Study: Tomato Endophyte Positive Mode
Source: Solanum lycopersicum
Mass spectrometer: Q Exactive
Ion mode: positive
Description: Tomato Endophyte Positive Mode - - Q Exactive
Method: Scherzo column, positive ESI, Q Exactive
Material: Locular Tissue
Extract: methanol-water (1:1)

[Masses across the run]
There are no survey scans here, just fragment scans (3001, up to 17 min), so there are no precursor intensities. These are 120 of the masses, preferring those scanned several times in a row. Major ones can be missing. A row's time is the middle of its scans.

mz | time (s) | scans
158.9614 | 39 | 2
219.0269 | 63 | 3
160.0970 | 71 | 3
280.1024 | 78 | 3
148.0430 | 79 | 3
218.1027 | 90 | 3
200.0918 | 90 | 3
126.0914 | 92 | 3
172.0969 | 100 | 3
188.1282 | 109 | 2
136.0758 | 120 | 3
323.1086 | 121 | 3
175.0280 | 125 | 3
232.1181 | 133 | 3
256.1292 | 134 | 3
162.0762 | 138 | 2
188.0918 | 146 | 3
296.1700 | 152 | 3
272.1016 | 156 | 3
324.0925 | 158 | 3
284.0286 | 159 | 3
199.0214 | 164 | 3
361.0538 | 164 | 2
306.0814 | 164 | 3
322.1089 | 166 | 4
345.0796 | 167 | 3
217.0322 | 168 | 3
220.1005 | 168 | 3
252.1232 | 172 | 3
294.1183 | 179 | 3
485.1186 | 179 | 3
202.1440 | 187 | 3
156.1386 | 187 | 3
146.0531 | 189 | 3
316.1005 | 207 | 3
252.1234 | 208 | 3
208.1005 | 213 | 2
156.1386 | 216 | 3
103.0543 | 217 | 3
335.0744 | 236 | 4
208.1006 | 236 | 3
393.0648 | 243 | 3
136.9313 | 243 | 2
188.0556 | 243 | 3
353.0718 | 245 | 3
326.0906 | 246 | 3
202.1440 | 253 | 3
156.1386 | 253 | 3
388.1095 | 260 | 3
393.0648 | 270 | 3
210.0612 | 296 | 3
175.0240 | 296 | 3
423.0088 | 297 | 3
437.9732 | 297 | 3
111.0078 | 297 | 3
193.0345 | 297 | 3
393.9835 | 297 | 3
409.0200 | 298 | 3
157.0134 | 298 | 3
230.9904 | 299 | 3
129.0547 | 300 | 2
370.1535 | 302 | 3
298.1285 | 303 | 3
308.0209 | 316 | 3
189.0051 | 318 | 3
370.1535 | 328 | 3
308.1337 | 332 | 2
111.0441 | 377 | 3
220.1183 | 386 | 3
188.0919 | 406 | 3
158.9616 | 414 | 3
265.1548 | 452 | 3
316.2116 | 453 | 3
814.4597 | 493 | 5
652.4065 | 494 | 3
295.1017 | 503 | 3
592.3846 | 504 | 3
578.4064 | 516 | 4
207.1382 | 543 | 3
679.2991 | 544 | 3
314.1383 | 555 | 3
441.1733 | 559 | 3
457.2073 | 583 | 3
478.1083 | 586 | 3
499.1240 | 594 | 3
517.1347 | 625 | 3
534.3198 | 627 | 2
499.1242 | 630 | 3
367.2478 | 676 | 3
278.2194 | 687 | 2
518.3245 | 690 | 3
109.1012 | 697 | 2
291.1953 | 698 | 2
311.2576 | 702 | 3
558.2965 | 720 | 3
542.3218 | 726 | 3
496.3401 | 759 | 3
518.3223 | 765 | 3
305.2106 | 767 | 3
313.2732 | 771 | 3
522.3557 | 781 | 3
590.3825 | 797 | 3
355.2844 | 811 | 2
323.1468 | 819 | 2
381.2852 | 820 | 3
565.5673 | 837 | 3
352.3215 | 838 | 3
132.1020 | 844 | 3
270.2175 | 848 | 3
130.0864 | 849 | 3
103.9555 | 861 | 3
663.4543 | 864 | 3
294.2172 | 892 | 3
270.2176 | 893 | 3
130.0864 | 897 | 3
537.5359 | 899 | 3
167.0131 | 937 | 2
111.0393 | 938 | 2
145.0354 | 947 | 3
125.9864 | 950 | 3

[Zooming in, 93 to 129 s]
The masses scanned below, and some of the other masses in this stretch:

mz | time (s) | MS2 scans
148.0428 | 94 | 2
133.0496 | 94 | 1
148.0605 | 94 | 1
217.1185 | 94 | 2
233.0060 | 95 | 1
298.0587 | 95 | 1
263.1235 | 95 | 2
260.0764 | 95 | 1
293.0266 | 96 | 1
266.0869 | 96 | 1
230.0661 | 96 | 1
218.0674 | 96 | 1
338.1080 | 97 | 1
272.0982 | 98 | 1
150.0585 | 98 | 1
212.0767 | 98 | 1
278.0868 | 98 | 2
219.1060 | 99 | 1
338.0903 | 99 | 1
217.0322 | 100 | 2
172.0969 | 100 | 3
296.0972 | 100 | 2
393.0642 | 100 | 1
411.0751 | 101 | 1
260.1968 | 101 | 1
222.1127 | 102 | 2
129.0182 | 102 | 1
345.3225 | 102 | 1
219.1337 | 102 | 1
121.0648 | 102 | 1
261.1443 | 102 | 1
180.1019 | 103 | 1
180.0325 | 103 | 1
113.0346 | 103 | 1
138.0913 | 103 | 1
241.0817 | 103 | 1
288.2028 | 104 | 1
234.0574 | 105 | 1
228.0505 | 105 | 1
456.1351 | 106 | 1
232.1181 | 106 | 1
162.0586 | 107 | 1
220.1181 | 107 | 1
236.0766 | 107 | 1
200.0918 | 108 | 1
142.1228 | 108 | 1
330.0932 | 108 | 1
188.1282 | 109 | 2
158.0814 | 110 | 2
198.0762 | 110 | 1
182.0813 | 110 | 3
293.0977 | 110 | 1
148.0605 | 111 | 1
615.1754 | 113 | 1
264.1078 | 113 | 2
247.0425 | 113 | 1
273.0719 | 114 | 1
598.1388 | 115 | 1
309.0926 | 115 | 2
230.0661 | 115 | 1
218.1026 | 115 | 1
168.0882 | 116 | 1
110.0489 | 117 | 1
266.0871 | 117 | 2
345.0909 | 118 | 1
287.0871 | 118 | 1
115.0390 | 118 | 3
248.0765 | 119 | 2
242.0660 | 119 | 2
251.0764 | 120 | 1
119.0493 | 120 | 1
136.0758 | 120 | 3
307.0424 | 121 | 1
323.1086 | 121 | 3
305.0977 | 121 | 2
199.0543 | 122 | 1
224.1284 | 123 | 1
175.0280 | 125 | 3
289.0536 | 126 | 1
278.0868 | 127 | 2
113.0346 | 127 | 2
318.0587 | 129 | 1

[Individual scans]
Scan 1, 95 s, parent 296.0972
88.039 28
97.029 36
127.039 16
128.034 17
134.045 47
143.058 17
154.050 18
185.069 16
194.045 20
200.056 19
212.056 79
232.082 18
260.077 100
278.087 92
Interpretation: Ion C10H18NO9+, likely [M+H]+ of C10H17NO9; structure open. (p = 0.99). Class: Carboxylic acids and derivatives.
Possible structures for C10H17NO9 [M+H]+ (probability): 0.27 O=C(O)CC(NCC(=O)C(O)C(O)C(O)CO)C(=O)O | 0.06 O=C(O)CC(NCC1(O)OC(CO)C(O)C1O)C(=O)O | 0.67 none of these
Assigned peaks: 88.039 C3H6NO2+ | 97.029 C5H5O2+ (loss of C5H13NO7) | 127.039 C6H7O3+ (loss of C4H11NO6) | 128.034 C5H6NO3+ (loss of C5H12O6) | 134.045 C4H8NO4+ (loss of C6H10O5) | 154.050 C7H8NO3+ | 185.069 C8H11NO4+• | 194.045 C9H8NO4+ | 200.056 C8H10NO5+ | 212.056 C9H10NO5+ | 232.082 C9H14NO6+ (loss of CH2O2 + H2O) | 260.077 C10H14NO7+ (loss of 2 H2O) | 278.087 C10H16NO8+ (loss of H2O)

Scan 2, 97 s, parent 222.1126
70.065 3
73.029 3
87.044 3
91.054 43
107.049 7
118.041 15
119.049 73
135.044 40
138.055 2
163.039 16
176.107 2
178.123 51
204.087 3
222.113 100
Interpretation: Composition C12H16NO3+; not identified further. (p = 1.00).
Assigned peaks: 70.065 C4H8N+ (loss of C8H8O3) | 91.054 C7H7+ (loss of C5H9NO3) | 107.049 C7H7O+ (loss of C5H9NO2) | 118.041 C8H6O+• | 119.049 C8H7O+ (loss of C4H9NO2) | 135.044 C8H7O2+ (loss of C4H9NO) | 163.039 C9H7O3+ (loss of C3H9N) | 178.123 C11H16NO+ (loss of CO2) | 222.113 precursor

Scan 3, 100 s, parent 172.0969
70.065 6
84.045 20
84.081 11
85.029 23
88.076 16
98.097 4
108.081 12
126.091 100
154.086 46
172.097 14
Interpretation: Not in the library, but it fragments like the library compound (CCCNC(CCC(=O)O)C(=O)O) offset by -18.0106 = -H2O. (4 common, 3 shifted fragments) That gives C8H14NO3+. Treat the relationship as a lead only.
Assigned peaks: 84.045 C4H6NO+ (loss of C4H8O2) | 85.029 C4H5O2+ (loss of C4H9NO) | 98.097 C6H12N+ (loss of C2H2O3) | 108.081 C7H10N+ (loss of CH2O2 + H2O) | 126.091 C7H12NO+ (loss of CH2O2) | 154.086 C8H12NO2+ (loss of H2O) | 172.097 precursor

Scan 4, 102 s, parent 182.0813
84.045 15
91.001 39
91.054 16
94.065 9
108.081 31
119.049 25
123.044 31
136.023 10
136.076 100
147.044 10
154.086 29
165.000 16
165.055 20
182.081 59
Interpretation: Composition C9H12NO3+; not identified further. (p = 1.00).
Possible structures for C9H11NO3 [M+H]+ (probability): 0.27 Tyrosine, NC(Cc1ccc(O)cc1)C(=O)O | 0.73 none of these
Assigned peaks: 84.045 C4H6NO+ (loss of C5H6O2) | 91.054 C7H7+ (loss of C2H5NO3) | 94.065 C6H8N+ (loss of C3H4O3) | 108.081 C7H10N+ (loss of C2H2O3) | 119.049 C8H7O+ (loss of CH5NO2) | 123.044 C7H7O2+ (loss of C2H5NO) | 136.076 C8H10NO+ (loss of CH2O2) | 147.044 C9H7O2+ (loss of H2O + NH3) | 154.086 C8H12NO2+ (loss of CO) | 165.055 C9H9O3+ (loss of NH3) | 182.081 precursor

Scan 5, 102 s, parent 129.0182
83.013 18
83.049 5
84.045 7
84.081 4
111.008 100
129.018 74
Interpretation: Composition C5H5O4+; not identified further. Possibly formed in the source. (p = 1.00).
Assigned peaks: 83.013 C4H3O2+ (loss of CH2O2) | 111.008 C5H3O3+ (loss of H2O) | 129.018 precursor

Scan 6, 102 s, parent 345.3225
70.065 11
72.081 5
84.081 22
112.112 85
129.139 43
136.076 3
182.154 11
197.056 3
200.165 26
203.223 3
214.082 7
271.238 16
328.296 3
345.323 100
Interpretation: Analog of 3-hydroxydecanoyl spermine (CCCCCCCC(O)CC(=O)NCCCNCCCCNCCCN); mass difference -28.0313, -C2H4. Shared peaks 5, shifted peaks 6. Ion C18H41N4O2+, neutral C18H40N4O2. Likely change: C2H4 fewer (chain two carbons shorter). Treat the relationship as a lead only.
Assigned peaks: 72.081 C4H10N+ | 84.081 C5H10N+ | 112.112 C7H14N+ | 129.139 C7H17N2+ | 182.154 C11H20NO+ | 200.165 C11H22NO2+ (loss of C7H19N3) | 271.238 C15H31N2O2+ (loss of C3H10N2) | 345.323 precursor

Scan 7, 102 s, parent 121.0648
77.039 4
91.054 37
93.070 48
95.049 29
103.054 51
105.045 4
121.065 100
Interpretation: Composition C8H9O+; not identified further. (p = 1.00).
Assigned peaks: 77.039 C6H5+ (loss of C2H4O) | 91.054 C7H7+ (loss of CH2O) | 93.070 C7H9+ (loss of CO) | 95.049 C6H7O+ (loss of C2H2) | 103.054 C8H7+ (loss of H2O) | 121.065 precursor

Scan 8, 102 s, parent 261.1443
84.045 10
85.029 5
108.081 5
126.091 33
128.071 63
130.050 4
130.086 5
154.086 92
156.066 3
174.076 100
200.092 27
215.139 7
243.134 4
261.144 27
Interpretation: Ion C11H21N2O5+, likely [M+H]+ of C11H20N2O5; structure open. (p = 0.93). Class: Carboxylic acids and derivatives.
Assigned peaks: 84.045 C4H6NO+ (loss of C7H15NO4) | 85.029 C4H5O2+ (loss of C7H16N2O3) | 108.081 C7H10N+ (loss of C4H11NO5) | 126.091 C7H12NO+ (loss of C4H9NO4) | 128.071 C6H10NO2+ (loss of C5H11NO3) | 130.086 C6H12NO2+ (loss of C5H9NO3) | 154.086 C8H12NO2+ (loss of C3H9NO3) | 174.076 C7H12NO4+ (loss of C4H9NO) | 200.092 C9H14NO4+ (loss of C2H7NO) | 215.139 C10H19N2O3+ (loss of CH2O2) | 261.144 precursor

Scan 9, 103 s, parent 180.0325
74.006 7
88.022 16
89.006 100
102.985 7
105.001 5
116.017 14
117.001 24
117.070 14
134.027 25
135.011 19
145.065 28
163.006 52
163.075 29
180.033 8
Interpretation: [M+H]+ of C5H9NO4S. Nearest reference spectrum S-carboxymethyl-l-cysteine, OC(=O)C(N)CSCC(=O)O; the fit is partial, so an isomer is as likely. Compound class: Carboxylic acids and derivatives.
Assigned peaks: 74.006 C2H4NS+ (loss of C3H6O4) | 88.022 C3H6NS+ (loss of C2H4O4) | 89.006 C3H5OS+ (loss of C2H5NO3) | 102.985 C3H3O2S+ (loss of C2H7NO2) | 105.001 C3H5O2S+ (loss of C2H5NO2) | 116.017 C4H6NOS+ (loss of CH2O2 + H2O) | 117.001 C4H5O2S+ (loss of CH5NO2) | 134.027 C4H8NO2S+ (loss of CH2O2) | 135.011 C4H7O3S+ (loss of CH3NO) | 163.006 C5H7O4S+ (loss of NH3) | 180.033 precursor

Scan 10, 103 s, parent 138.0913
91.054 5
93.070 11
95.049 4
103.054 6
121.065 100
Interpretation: Composition C8H12NO+; not identified further. (p = 1.00). Class: Benzene and substituted derivatives.
Assigned peaks: 91.054 C7H7+ (loss of CH5NO) | 93.070 C7H9+ (loss of CH3NO) | 103.054 C8H7+ (loss of H2O + NH3) | 121.065 C8H9O+ (loss of NH3)

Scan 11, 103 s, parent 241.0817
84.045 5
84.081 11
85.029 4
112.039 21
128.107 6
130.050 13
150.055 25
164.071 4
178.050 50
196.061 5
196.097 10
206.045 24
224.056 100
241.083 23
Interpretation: Ion C10H13N2O5+, likely [M+H]+ of C10H12N2O5; structure open. (p = 0.84). Class: Carboxylic acids and derivatives.
Assigned peaks: 84.045 C4H6NO+ (loss of C6H7NO4) | 84.081 C5H10N+ (loss of C5H3NO5) | 112.039 C5H6NO2+ (loss of C5H7NO3) | 130.050 C5H8NO3+ (loss of C5H5NO2) | 150.055 C8H8NO2+ (loss of C2H5NO3) | 164.071 C9H10NO2+ (loss of CH3NO3) | 178.050 C9H8NO3+ (loss of CH5NO2) | 196.061 C9H10NO4+ (loss of CH3NO) | 206.045 C10H8NO4+ (loss of H2O + NH3) | 224.056 C10H10NO5+ (loss of NH3) | 241.083 precursor

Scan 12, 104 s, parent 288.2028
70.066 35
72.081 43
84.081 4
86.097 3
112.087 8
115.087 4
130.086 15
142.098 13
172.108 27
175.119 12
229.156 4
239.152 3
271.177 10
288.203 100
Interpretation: Level 3: related to the [M+H]+ ion of Valylarginine, CC(C)C(N)C(=O)NC(CCCN=C(N)N)C(=O)O, with +CH2 (+14.0157 Da). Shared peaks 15, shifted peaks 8. Ion C12H26N5O3+, neutral C12H25N5O3. Most simply one more CH2 (methylated form or homolog), position undetermined. The link is tentative.
Assigned peaks: 70.066 C4H8N+ | 72.081 C4H10N+ | 84.081 C5H10N+ | 86.097 C5H12N+ | 112.087 C5H10N3+ (loss of C7H16N2O3) | 115.087 C5H11N2O+ (loss of C7H15N3O2) | 130.086 C6H12NO2+ (loss of C6H14N4O) | 142.098 C6H12N3O+ (loss of C6H14N2O2) | 172.108 C7H14N3O2+ (loss of C5H12N2O) | 175.119 C6H15N4O2+ (loss of C6H11NO) | 229.156 C11H21N2O3+ (loss of CH5N3) | 239.152 C11H19N4O2+ | 271.177 C12H23N4O3+ (loss of NH3) | 288.203 precursor

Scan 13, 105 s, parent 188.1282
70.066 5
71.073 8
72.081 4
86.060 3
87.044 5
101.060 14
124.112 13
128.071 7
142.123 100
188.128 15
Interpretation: Ion C9H18NO3+, likely [M+H]+ of C9H17NO3; structure open. (p = 0.96).
Possible structures for C9H17NO3 [M+H]+ (probability): 0.15 CC(=O)C(C)NC(C(=O)O)C(C)C (in silico) | 0.05 CCC(=O)CNC(C(=O)O)C(C)C (in silico) | 0.80 none of these
Assigned peaks: 70.066 C4H8N+ (loss of C5H10O3) | 72.081 C4H10N+ (loss of C5H8O3) | 87.044 C4H7O2+ (loss of C5H11NO) | 101.060 C5H9O2+ (loss of C4H9NO) | 124.112 C8H14N+ (loss of CH2O2 + H2O) | 128.071 C6H10NO2+ (loss of C3H8O) | 142.123 C8H16NO+ (loss of CH2O2) | 188.128 precursor

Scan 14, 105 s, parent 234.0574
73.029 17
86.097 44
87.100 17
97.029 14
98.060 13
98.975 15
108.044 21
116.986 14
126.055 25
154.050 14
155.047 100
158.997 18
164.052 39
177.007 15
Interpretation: Low-mass fragments fit 108.044 C6H6NO+, 97.029 C5H5O2+, 73.029 C3H5O2+.

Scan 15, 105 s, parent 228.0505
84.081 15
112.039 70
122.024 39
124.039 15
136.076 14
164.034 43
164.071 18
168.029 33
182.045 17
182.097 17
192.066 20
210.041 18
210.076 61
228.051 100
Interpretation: Ion C9H10NO6+, likely [M+H]+ of C9H9NO6; structure open. (p = 0.96).
Assigned peaks: 112.039 C5H6NO2+ (loss of C4H4O4) | 122.024 C6H4NO2+ (loss of C3H6O4) | 124.039 C6H6NO2+ (loss of C3H4O4) | 164.034 C8H6NO3+ (loss of CH2O2 + H2O) | 168.029 C7H6NO4+ (loss of C2H4O2) | 182.045 C8H8NO4+ (loss of CH2O2) | 228.051 precursor

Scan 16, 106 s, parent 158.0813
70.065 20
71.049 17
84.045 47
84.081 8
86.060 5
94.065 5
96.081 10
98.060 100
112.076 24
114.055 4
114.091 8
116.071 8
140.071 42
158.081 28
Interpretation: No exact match. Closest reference: N-acetyl-dl-glutamic acid, CC(=O)NC(CCC(=O)O)C(=O)O ([M+H]+ 190.0710), shifted by -31.9898 (-O2). (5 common, 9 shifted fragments) Formula C7H11NO3, [M+H]+. The formula is firmer than the structure.
Assigned peaks: 70.065 C4H8N+ (loss of C3H4O3) | 84.045 C4H6NO+ (loss of C3H6O2) | 84.081 C5H10N+ (loss of C2H2O3) | 86.060 C4H8NO+ (loss of C3H4O2) | 94.065 C6H8N+ (loss of CH2O2 + H2O) | 96.081 C6H10N+ (loss of CH2O3) | 98.060 C5H8NO+ (loss of C2H4O2) | 112.076 C6H10NO+ (loss of CH2O2) | 116.071 C5H10NO2+ (loss of C2H2O) | 140.071 C7H10NO2+ (loss of H2O) | 158.081 precursor

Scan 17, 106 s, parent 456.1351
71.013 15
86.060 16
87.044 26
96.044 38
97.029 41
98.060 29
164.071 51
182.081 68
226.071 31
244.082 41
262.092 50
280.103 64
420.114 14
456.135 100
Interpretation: Composition C16H26NO14+; not identified further. (p = 0.95). Class: Carboxylic acids and derivatives.
Assigned peaks: 71.013 C3H3O2+ | 86.060 C4H8NO+ | 87.044 C4H7O2+ | 96.044 C5H6NO+ | 97.029 C5H5O2+ | 98.060 C5H8NO+ | 164.071 C9H10NO2+ | 182.081 C9H12NO3+ | 226.071 C10H12NO5+ | 244.082 C10H14NO6+ | 262.092 C10H16NO7+ (loss of C6H10O7) | 280.103 C10H18NO8+ (loss of C6H8O6) | 420.114 C16H22NO12+ (loss of 2 H2O) | 456.135 precursor

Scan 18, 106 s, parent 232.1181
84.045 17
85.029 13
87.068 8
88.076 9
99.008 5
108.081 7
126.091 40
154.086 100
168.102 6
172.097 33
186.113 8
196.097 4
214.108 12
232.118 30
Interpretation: Ion C10H18NO5+, likely [M+H]+ of C10H17NO5; structure open. (p = 0.96). Class: Carboxylic acids and derivatives.
Assigned peaks: 84.045 C4H6NO+ (loss of C6H12O4) | 85.029 C4H5O2+ (loss of C6H13NO3) | 88.076 C4H10NO+ (loss of C6H8O4) | 99.008 C4H3O3+ (loss of C6H15NO2) | 108.081 C7H10N+ (loss of C3H8O5) | 126.091 C7H12NO+ (loss of C3H6O4) | 154.086 C8H12NO2+ (loss of C2H6O3) | 168.102 C9H14NO2+ (loss of CH2O2 + H2O) | 172.097 C8H14NO3+ (loss of C2H4O2) | 186.113 C9H16NO3+ (loss of CH2O2) | 214.108 C10H16NO4+ (loss of H2O) | 232.118 precursor

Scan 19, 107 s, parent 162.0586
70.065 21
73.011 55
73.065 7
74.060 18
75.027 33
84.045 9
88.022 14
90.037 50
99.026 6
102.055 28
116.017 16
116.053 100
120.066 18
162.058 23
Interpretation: Composition C6H12NO2S+; not identified further. (p = 0.99).
Possible structures for C6H11NO2S [M+H]+ (probability): 0.07 2-methyl-1,3-thiazinane-4-carboxylic acid, CC1NC(C(=O)O)CCS1 | 0.06 2-(ethenylamino)-4-sulfanylbutanoic acid, C=CNC(CCS)C(=O)O | 0.05 O=C1SCCC1NCCO (in silico) | 0.82 none of these
Assigned peaks: 70.065 C4H8N+ (loss of C2H4O2S) | 73.011 C3H5S+ (loss of C3H7NO2) | 73.065 C4H9O+ (loss of C2H3NOS) | 74.060 C3H8NO+ (loss of C3H4OS) | 75.027 C3H7S+ (loss of C3H5NO2) | 84.045 C4H6NO+ (loss of C2H6OS) | 88.022 C3H6NS+ (loss of C3H6O2) | 90.037 C3H8NS+ (loss of C3H4O2) | 99.026 C5H7S+ (loss of CH5NO2) | 102.055 C4H8NO2+ (loss of C2H4S) | 116.017 C4H6NOS+ (loss of C2H6O) | 116.053 C5H10NS+ (loss of CH2O2) | 162.058 precursor

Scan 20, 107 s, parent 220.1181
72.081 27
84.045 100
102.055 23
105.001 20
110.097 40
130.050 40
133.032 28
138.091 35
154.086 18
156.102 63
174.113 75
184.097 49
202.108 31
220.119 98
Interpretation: Ion C9H18NO5+, likely [M+H]+ of C9H17NO5; structure open. (p = 0.96).
Possible structures for C9H17NO5 [M+H]+ (probability): 0.11 2-(2-hydroxybutylamino)pentanedioic acid, CCC(O)CNC(CCC(=O)O)C(=O)O | 0.08 CC(O)C(C)NC(CCC(=O)O)C(=O)O (in silico) | 0.03 O=C(O)CCC(NCCCCO)C(=O)O (in silico) | 0.78 none of these
Assigned peaks: 72.081 C4H10N+ (loss of C5H8O5) | 84.045 C4H6NO+ (loss of C5H12O4) | 102.055 C4H8NO2+ (loss of C5H10O3) | 110.097 C7H12N+ (loss of C2H6O5) | 130.050 C5H8NO3+ (loss of C4H10O2) | 138.091 C8H12NO+ | 154.086 C8H12NO2+ | 156.102 C8H14NO2+ (loss of CH2O2 + H2O) | 174.113 C8H16NO3+ (loss of CH2O2) | 184.097 C9H14NO3+ (loss of 2 H2O) | 202.108 C9H16NO4+ (loss of H2O) | 220.119 precursor

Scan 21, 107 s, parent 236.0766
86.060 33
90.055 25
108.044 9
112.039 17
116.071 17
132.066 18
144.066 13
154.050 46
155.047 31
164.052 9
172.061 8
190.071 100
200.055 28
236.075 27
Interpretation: Ion C8H14NO7+, likely [M+H]+ of C8H13NO7; structure open. (p = 0.94).
Possible structures for C8H13NO7 [M+H]+ (probability): 0.14 CC(NC(=O)C1OC(O)C(O)C1O)C(=O)O (in silico) | 0.07 CC(NC(=O)C(O)C(O)C(O)C=O)C(=O)O (in silico) | 0.79 none of these
Assigned peaks: 86.060 C4H8NO+ (loss of C4H6O6) | 90.055 C3H8NO2+ (loss of C5H6O5) | 108.044 C6H6NO+ | 112.039 C5H6NO2+ (loss of C3H8O5) | 116.071 C5H10NO2+ (loss of C3H4O5) | 132.066 C5H10NO3+ (loss of C3H4O4) | 144.066 C6H10NO3+ (loss of C2H4O4) | 154.050 C7H8NO3+ | 172.061 C7H10NO4+ (loss of CH2O2 + H2O) | 190.071 C7H12NO5+ (loss of CH2O2) | 200.055 C8H10NO5+ (loss of 2 H2O) | 236.075 precursor

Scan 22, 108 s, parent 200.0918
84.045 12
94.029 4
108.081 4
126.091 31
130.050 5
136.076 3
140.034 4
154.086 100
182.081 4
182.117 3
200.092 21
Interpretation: Composition C9H14NO4+; not identified further. (p = 1.00). Class: Carboxylic acids and derivatives.
Assigned peaks: 84.045 C4H6NO+ (loss of C5H8O3) | 108.081 C7H10N+ (loss of C2H4O4) | 126.091 C7H12NO+ (loss of C2H2O3) | 130.050 C5H8NO3+ (loss of C4H6O) | 154.086 C8H12NO2+ (loss of CH2O2) | 200.092 precursor

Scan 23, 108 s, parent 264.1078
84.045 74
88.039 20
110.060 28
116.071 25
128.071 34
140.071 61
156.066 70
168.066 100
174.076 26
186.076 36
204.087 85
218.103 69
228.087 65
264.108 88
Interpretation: Ion C10H18NO7+, likely [M+H]+ of C10H17NO7; structure open. (p = 0.99). Class: Carboxylic acids and derivatives.
Possible structures for C10H17NO7 [M+H]+ (probability): 0.27 CC(O)C(NC(CCCC(=O)O)C(=O)O)C(=O)O | 0.73 none of these
Assigned peaks: 84.045 C4H6NO+ (loss of C6H12O6) | 88.039 C3H6NO2+ (loss of C7H12O5) | 110.060 C6H8NO+ (loss of C4H10O6) | 116.071 C5H10NO2+ (loss of C5H8O5) | 128.071 C6H10NO2+ (loss of C4H8O5) | 140.071 C7H10NO2+ (loss of C3H8O5) | 156.066 C7H10NO3+ (loss of C3H8O4) | 168.066 C8H10NO3+ | 174.076 C7H12NO4+ (loss of C3H6O3) | 186.076 C8H12NO4+ (loss of C2H6O3) | 204.087 C8H14NO5+ (loss of C2H4O2) | 218.103 C9H16NO5+ (loss of CH2O2) | 228.087 C10H14NO5+ (loss of 2 H2O) | 264.108 precursor

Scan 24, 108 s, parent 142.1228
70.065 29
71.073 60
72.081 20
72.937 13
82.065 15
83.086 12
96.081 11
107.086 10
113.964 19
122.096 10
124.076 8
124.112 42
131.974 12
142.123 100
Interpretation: Composition C8H16NO+; not identified further. Possibly formed in the source. (p = 1.00).
Assigned peaks: 70.065 C4H8N+ (loss of C4H8O) | 72.081 C4H10N+ (loss of C4H6O) | 82.065 C5H8N+ (loss of C3H8O) | 83.086 C6H11+ (loss of C2H5NO) | 96.081 C6H10N+ (loss of C2H6O) | 107.086 C8H11+ (loss of H2O + NH3) | 124.112 C8H14N+ (loss of H2O) | 142.123 precursor

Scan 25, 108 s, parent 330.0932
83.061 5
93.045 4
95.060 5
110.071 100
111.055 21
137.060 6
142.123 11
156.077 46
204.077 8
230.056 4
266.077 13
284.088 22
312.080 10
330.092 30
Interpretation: Ion C12H16N3O8+, likely [M+H]+ of C12H15N3O8; structure open. (p = 0.99). Class: Carboxylic acids and derivatives.
Possible structures for C12H15N3O8 [M+H]+ (probability): 0.13 O=C(O)CC(O)(CC(=O)NC(Cc1cnc[nH]1)C(=O)O)C(=O)O (in silico) | 0.06 O=C(O)CC(O)(CC(=O)O)C(=O)NC(Cc1cnc[nH]1)C(=O)O (in silico) | 0.81 none of these
Assigned peaks: 83.061 C4H7N2+ | 93.045 C5H5N2+ | 95.060 C5H7N2+ | 110.071 C5H8N3+ | 111.055 C5H7N2O+ | 137.060 C8H9O2+ (loss of C4H7N3O6) | 156.077 C6H10N3O2+ (loss of C6H6O6) | 204.077 C10H10N3O2+ (loss of C2H6O6) | 266.077 C11H12N3O5+ (loss of CH2O2 + H2O) | 284.088 C11H14N3O6+ (loss of CH2O2) | 330.092 precursor

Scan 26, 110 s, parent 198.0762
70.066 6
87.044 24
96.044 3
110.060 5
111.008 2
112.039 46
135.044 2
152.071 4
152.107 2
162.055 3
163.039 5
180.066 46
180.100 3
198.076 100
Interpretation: Ion C9H12NO4+, likely [M+H]+ of C9H11NO4; structure open. (p = 0.81).
Assigned peaks: 70.066 C4H8N+ (loss of C5H4O4) | 87.044 C4H7O2+ (loss of C5H5NO2) | 96.044 C5H6NO+ (loss of C4H6O3) | 110.060 C6H8NO+ (loss of C3H4O3) | 111.008 C5H3O3+ (loss of C4H9NO) | 112.039 C5H6NO2+ (loss of C4H6O2) | 135.044 C8H7O2+ (loss of CH5NO2) | 152.071 C8H10NO2+ (loss of CH2O2) | 162.055 C9H8NO2+ (loss of 2 H2O) | 163.039 C9H7O3+ (loss of H2O + NH3) | 180.066 C9H10NO3+ (loss of H2O) | 198.076 precursor

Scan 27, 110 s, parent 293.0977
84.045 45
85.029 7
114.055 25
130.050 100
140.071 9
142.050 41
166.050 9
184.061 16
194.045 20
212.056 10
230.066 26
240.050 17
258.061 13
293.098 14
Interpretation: Ion C10H17N2O8+, likely [M+H]+ of C10H16N2O8; structure open. (p = 0.99).
Assigned peaks: 84.045 C4H6NO+ | 85.029 C4H5O2+ | 114.055 C5H8NO2+ (loss of C5H9NO6) | 130.050 C5H8NO3+ (loss of C5H9NO5) | 140.071 C7H10NO2+ (loss of C3H7NO6) | 142.050 C6H8NO3+ (loss of C4H9NO5) | 166.050 C8H8NO3+ | 184.061 C8H10NO4+ (loss of C2H7NO4) | 194.045 C9H8NO4+ | 212.056 C9H10NO5+ | 230.066 C9H12NO6+ (loss of CH5NO2) | 240.050 C10H10NO6+ (loss of 2 H2O + NH3) | 258.061 C10H12NO7+ (loss of H2O + NH3) | 293.098 precursor

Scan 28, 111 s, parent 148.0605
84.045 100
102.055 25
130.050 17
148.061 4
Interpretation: Putatively glutamic acid (C5H9NO4, [M+H]+): NC(CCC(=O)O)C(=O)O.
Assigned peaks: 84.045 C4H6NO+ (loss of CH2O2 + H2O) | 102.055 C4H8NO2+ (loss of CH2O2) | 130.050 C5H8NO3+ (loss of H2O) | 148.061 precursor

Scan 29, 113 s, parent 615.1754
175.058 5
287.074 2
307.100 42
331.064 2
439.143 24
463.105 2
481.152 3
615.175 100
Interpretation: Ion C21H36NaO19+, likely [M+Na]+ of C21H36O19; structure open. (p = 0.91).
Assigned peaks: 175.058 C5H12NaO5+ | 287.074 C10H16NaO8+ | 307.100 C10H20NaO9+ | 331.064 C11H16NaO10+ | 439.143 C15H28NaO13+ (loss of C6H8O6) | 463.105 C16H24NaO14+ (loss of C5H12O5) | 481.152 C17H30NaO14+ (loss of C4H6O5) | 615.175 precursor

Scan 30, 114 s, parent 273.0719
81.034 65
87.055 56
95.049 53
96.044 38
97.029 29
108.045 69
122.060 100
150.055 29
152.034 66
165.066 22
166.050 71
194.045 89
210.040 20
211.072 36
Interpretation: Composition C10H13N2O7+; not identified further. (p = 0.98).
Assigned peaks: 81.034 C5H5O+ (loss of C5H8N2O6) | 87.055 C3H7N2O+ (loss of C7H6O6) | 95.049 C6H7O+ (loss of C4H6N2O6) | 96.044 C5H6NO+ (loss of C5H7NO6) | 97.029 C5H5O2+ (loss of C5H8N2O5) | 108.045 C6H6NO+ (loss of C4H7NO6) | 122.060 C7H8NO+ (loss of C3H5NO6) | 150.055 C8H8NO2+ (loss of C2H5NO5) | 152.034 C7H6NO3+ (loss of C3H7NO4) | 165.066 C8H9N2O2+ (loss of C2H4O5) | 166.050 C8H8NO3+ (loss of C2H5NO4) | 194.045 C9H8NO4+ (loss of CH5NO3) | 210.040 C9H8NO5+ (loss of CH5NO2) | 211.072 C9H11N2O4+ (loss of CH2O3)

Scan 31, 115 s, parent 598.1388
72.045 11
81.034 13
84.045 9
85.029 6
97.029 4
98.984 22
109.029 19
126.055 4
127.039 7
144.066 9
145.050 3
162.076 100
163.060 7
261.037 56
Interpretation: Composition C18H33NO19P+; not identified further. (p = 0.94). Class: Organooxygen compounds.
Assigned peaks: 72.045 C3H6NO+ | 81.034 C5H5O+ | 84.045 C4H6NO+ | 85.029 C4H5O2+ | 98.984 H4O4P+ | 109.029 C6H5O2+ | 127.039 C6H7O3+ | 144.066 C6H10NO3+ | 162.076 C6H12NO4+ | 163.060 C6H11O5+ | 261.037 C6H14O9P+

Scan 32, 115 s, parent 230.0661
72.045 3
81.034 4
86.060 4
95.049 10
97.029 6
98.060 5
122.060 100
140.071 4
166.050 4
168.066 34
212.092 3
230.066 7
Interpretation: Composition C9H12NO6+; not identified further. Possibly formed in the source. (p = 1.00).
Assigned peaks: 95.049 C6H7O+ (loss of C3H5NO5) | 97.029 C5H5O2+ (loss of C4H7NO4) | 98.060 C5H8NO+ (loss of C4H4O5) | 122.060 C7H8NO+ (loss of C2H4O5) | 140.071 C7H10NO2+ (loss of C2H2O4) | 168.066 C8H10NO3+ (loss of CH2O3) | 230.066 precursor

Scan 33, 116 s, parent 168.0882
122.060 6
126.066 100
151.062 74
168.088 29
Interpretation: Ion C6H10N5O+, likely [M+H]+ of C6H9N5O; structure open. (p = 0.99). Class: Diazines.
Assigned peaks: 126.066 C5H8N3O+ (loss of CH2N2) | 151.062 C6H7N4O+ (loss of NH3) | 168.088 precursor

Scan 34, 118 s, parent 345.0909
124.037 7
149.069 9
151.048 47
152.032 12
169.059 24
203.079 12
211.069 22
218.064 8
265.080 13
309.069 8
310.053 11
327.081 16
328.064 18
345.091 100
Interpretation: Tentative composition C11H18N2NaO9+. (p = 0.59).
Possible structures for C11H18N2O9 [M+Na]+ (probability): 0.11 NC(=O)CCC(NC1OC(C(=O)O)C(O)C(O)C1O)C(=O)O (in silico) | 0.89 none of these
Assigned peaks: 124.037 C4H7NNaO2+ | 149.069 C6H10N2NaO+ (loss of C5H8O8) | 151.048 C5H8N2NaO2+ (loss of C6H10O7) | 152.032 C5H7NNaO3+ (loss of C6H11NO6) | 169.059 C5H10N2NaO3+ (loss of C6H8O6) | 203.079 C9H12N2NaO2+ (loss of C2H6O7) | 211.069 C7H12N2NaO4+ (loss of C4H6O5) | 218.064 C6H13NNaO6+ (loss of C5H5NO3) | 265.080 C10H14N2NaO5+ (loss of CH4O4) | 327.081 C11H16N2NaO8+ (loss of H2O) | 328.064 C11H15NNaO9+ (loss of NH3) | 345.091 precursor

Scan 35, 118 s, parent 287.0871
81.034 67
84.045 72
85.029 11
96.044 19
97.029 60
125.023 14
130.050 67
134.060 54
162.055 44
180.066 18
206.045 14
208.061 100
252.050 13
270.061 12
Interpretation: Tentative composition C11H15N2O7+. (p = 0.84). Class: Carboxylic acids and derivatives.
Assigned peaks: 81.034 C5H5O+ | 84.045 C4H6NO+ | 85.029 C4H5O2+ | 96.044 C5H6NO+ (loss of C6H9NO6) | 97.029 C5H5O2+ (loss of C6H10N2O5) | 125.023 C6H5O3+ (loss of C5H10N2O4) | 130.050 C5H8NO3+ (loss of C6H7NO4) | 134.060 C8H8NO+ (loss of C3H7NO6) | 162.055 C9H8NO2+ (loss of C2H7NO5) | 180.066 C9H10NO3+ (loss of C2H5NO4) | 206.045 C10H8NO4+ | 208.061 C10H10NO4+ (loss of CH5NO3) | 252.050 C11H10NO6+ (loss of H2O + NH3) | 270.061 C11H12NO7+ (loss of NH3)

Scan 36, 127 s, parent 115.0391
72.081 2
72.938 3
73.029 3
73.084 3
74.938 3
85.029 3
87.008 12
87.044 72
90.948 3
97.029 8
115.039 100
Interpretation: Ion C5H7O3+, likely [M+H]+ of C5H6O3; structure open. (p = 0.88).
Possible structures for C5H6O3 [M+H]+ (probability): 0.10 2,3-dihydro-1,4-dioxepin-5-one, O=C1C=COCCO1 | 0.03 2H-pyran-4,5-diol, OC1=CCOC=C1O | 0.87 none of these
Assigned peaks: 87.008 C3H3O3+ (loss of C2H4) | 87.044 C4H7O2+ (loss of CO) | 97.029 C5H5O2+ (loss of H2O) | 115.039 precursor

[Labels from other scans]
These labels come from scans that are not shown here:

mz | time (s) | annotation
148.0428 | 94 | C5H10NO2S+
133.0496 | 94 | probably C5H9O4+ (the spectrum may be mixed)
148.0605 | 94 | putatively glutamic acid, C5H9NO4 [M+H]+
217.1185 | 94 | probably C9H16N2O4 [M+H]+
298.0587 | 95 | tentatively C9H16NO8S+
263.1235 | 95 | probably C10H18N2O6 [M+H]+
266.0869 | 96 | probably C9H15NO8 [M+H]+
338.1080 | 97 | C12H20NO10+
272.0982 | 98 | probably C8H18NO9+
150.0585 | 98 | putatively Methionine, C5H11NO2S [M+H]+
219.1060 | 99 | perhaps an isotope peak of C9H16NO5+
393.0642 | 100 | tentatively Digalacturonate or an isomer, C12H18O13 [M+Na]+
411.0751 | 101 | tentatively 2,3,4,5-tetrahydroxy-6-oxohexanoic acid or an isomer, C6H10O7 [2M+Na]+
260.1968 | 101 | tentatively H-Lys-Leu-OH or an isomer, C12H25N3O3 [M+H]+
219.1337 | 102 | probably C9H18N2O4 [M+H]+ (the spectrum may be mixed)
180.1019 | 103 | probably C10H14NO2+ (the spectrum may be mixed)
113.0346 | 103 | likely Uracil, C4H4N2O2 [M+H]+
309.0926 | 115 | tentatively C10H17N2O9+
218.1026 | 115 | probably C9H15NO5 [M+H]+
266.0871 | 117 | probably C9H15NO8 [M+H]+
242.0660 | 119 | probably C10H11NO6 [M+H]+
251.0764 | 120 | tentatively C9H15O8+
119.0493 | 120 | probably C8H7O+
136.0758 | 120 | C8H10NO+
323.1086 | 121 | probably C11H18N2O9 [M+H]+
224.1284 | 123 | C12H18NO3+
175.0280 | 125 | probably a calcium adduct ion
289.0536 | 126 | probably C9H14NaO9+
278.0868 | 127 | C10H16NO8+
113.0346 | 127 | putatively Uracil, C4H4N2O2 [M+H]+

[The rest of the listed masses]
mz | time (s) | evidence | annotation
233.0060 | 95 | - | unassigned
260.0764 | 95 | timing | probably [M+H-2H2O]+ of the molecule that gives 296.0972 (C10H17NO9)
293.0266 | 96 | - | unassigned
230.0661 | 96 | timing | probably [M+H-2H2O]+ of the molecule that gives 266.0869 (C9H15NO8)
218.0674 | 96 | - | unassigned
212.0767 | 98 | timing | probably [M+NH4]+ of the molecule that gives 411.0751 (tentatively 2,3,4,5-tetrahydroxy-6-oxohexanoic acid or an isomer)
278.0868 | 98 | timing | probably [M+H-H2O]+ of the molecule that gives 296.0972 (C10H17NO9)
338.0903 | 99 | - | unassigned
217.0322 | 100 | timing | probably [M+Na]+ of the molecule that gives 411.0751 (tentatively 2,3,4,5-tetrahydroxy-6-oxohexanoic acid or an isomer)
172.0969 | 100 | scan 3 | C8H14NO3+
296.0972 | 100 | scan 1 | probably C10H17NO9 [M+H]+
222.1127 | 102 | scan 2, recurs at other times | C12H16NO3+ (perhaps background, or a peak's tail)
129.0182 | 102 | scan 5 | C5H5O4+
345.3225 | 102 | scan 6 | C18H41N4O2+
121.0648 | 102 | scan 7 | C8H9O+
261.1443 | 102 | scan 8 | probably C11H20N2O5 [M+H]+
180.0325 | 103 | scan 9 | tentatively S-carboxymethyl-l-cysteine or an isomer, C5H9NO4S [M+H]+
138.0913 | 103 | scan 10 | C8H12NO+
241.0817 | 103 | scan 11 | probably C10H12N2O5 [M+H]+
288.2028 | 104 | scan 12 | probably C12H25N5O3 [M+H]+
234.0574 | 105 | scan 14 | unassigned
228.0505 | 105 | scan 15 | probably C9H9NO6 [M+H]+
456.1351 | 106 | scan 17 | C16H26NO14+
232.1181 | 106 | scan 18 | probably C10H17NO5 [M+H]+
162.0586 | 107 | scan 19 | C6H12NO2S+
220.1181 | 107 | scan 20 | probably C9H17NO5 [M+H]+
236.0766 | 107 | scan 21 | probably C8H13NO7 [M+H]+
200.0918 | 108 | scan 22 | C9H14NO4+
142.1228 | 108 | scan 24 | C8H16NO+
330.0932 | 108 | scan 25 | probably C12H15N3O8 [M+H]+
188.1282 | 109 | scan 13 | probably C9H17NO3 [M+H]+
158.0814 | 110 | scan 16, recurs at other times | probably C7H11NO3 [M+H]+ (perhaps background, or a peak's tail)
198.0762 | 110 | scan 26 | probably C9H11NO4 [M+H]+
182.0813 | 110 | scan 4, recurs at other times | C9H12NO3+ (perhaps background, or a peak's tail)
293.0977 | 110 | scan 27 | probably C10H16N2O8 [M+H]+
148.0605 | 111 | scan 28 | putatively glutamic acid, C5H9NO4 [M+H]+
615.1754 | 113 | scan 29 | probably C21H36O19 [M+Na]+
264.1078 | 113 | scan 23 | probably C10H17NO7 [M+H]+
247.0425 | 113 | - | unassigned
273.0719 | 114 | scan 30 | C10H13N2O7+
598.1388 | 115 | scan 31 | C18H33NO19P+
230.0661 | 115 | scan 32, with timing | probably [M+H-2H2O]+ of the molecule that gives 266.0871 (C9H15NO8)
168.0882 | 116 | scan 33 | probably C6H9N5O [M+H]+
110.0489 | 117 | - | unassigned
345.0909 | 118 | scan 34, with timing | probably [M+Na]+ of the molecule that gives 323.1086 (C11H18N2O9)
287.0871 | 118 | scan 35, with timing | probably [M+H-2H2O]+ of the molecule that gives 323.1086 (C11H18N2O9)
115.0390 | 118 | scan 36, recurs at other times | probably C5H6O3 [M+H]+ (perhaps background, or a peak's tail)
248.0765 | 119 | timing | probably [M+H-H2O]+ of the molecule that gives 266.0871 (C9H15NO8)
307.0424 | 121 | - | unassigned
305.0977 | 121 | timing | probably [M+H-H2O]+ of the molecule that gives 323.1086 (C11H18N2O9)
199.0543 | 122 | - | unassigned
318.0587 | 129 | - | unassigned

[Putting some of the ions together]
- At 96 s, 2 masses probably come from one molecule, C9H15NO8: 266.0869 [M+H]+ and 230.0661 [M+H-2H2O]+.
- At 100 s, 3 masses probably come from one molecule, C10H17NO9: 296.0972 [M+H]+, 278.0868 [M+H-H2O]+ and 260.0764 [M+H-2H2O]+.
- At 101 s, 3 masses probably come from one molecule, tentatively 2,3,4,5-tetrahydroxy-6-oxohexanoic acid or an isomer (C6H10O7): 411.0751 [2M+Na]+, 217.0322 [M+Na]+ and 212.0767 [M+NH4]+.
- At 117 s, 3 masses probably come from one molecule, C9H15NO8: 266.0871 [M+H]+, 248.0765 [M+H-H2O]+ and 230.0661 [M+H-2H2O]+.
- At 121 s, 4 masses probably come from one molecule, C11H18N2O9: 323.1086 [M+H]+, 345.0909 [M+Na]+, 305.0977 [M+H-H2O]+ and 287.0871 [M+H-2H2O]+.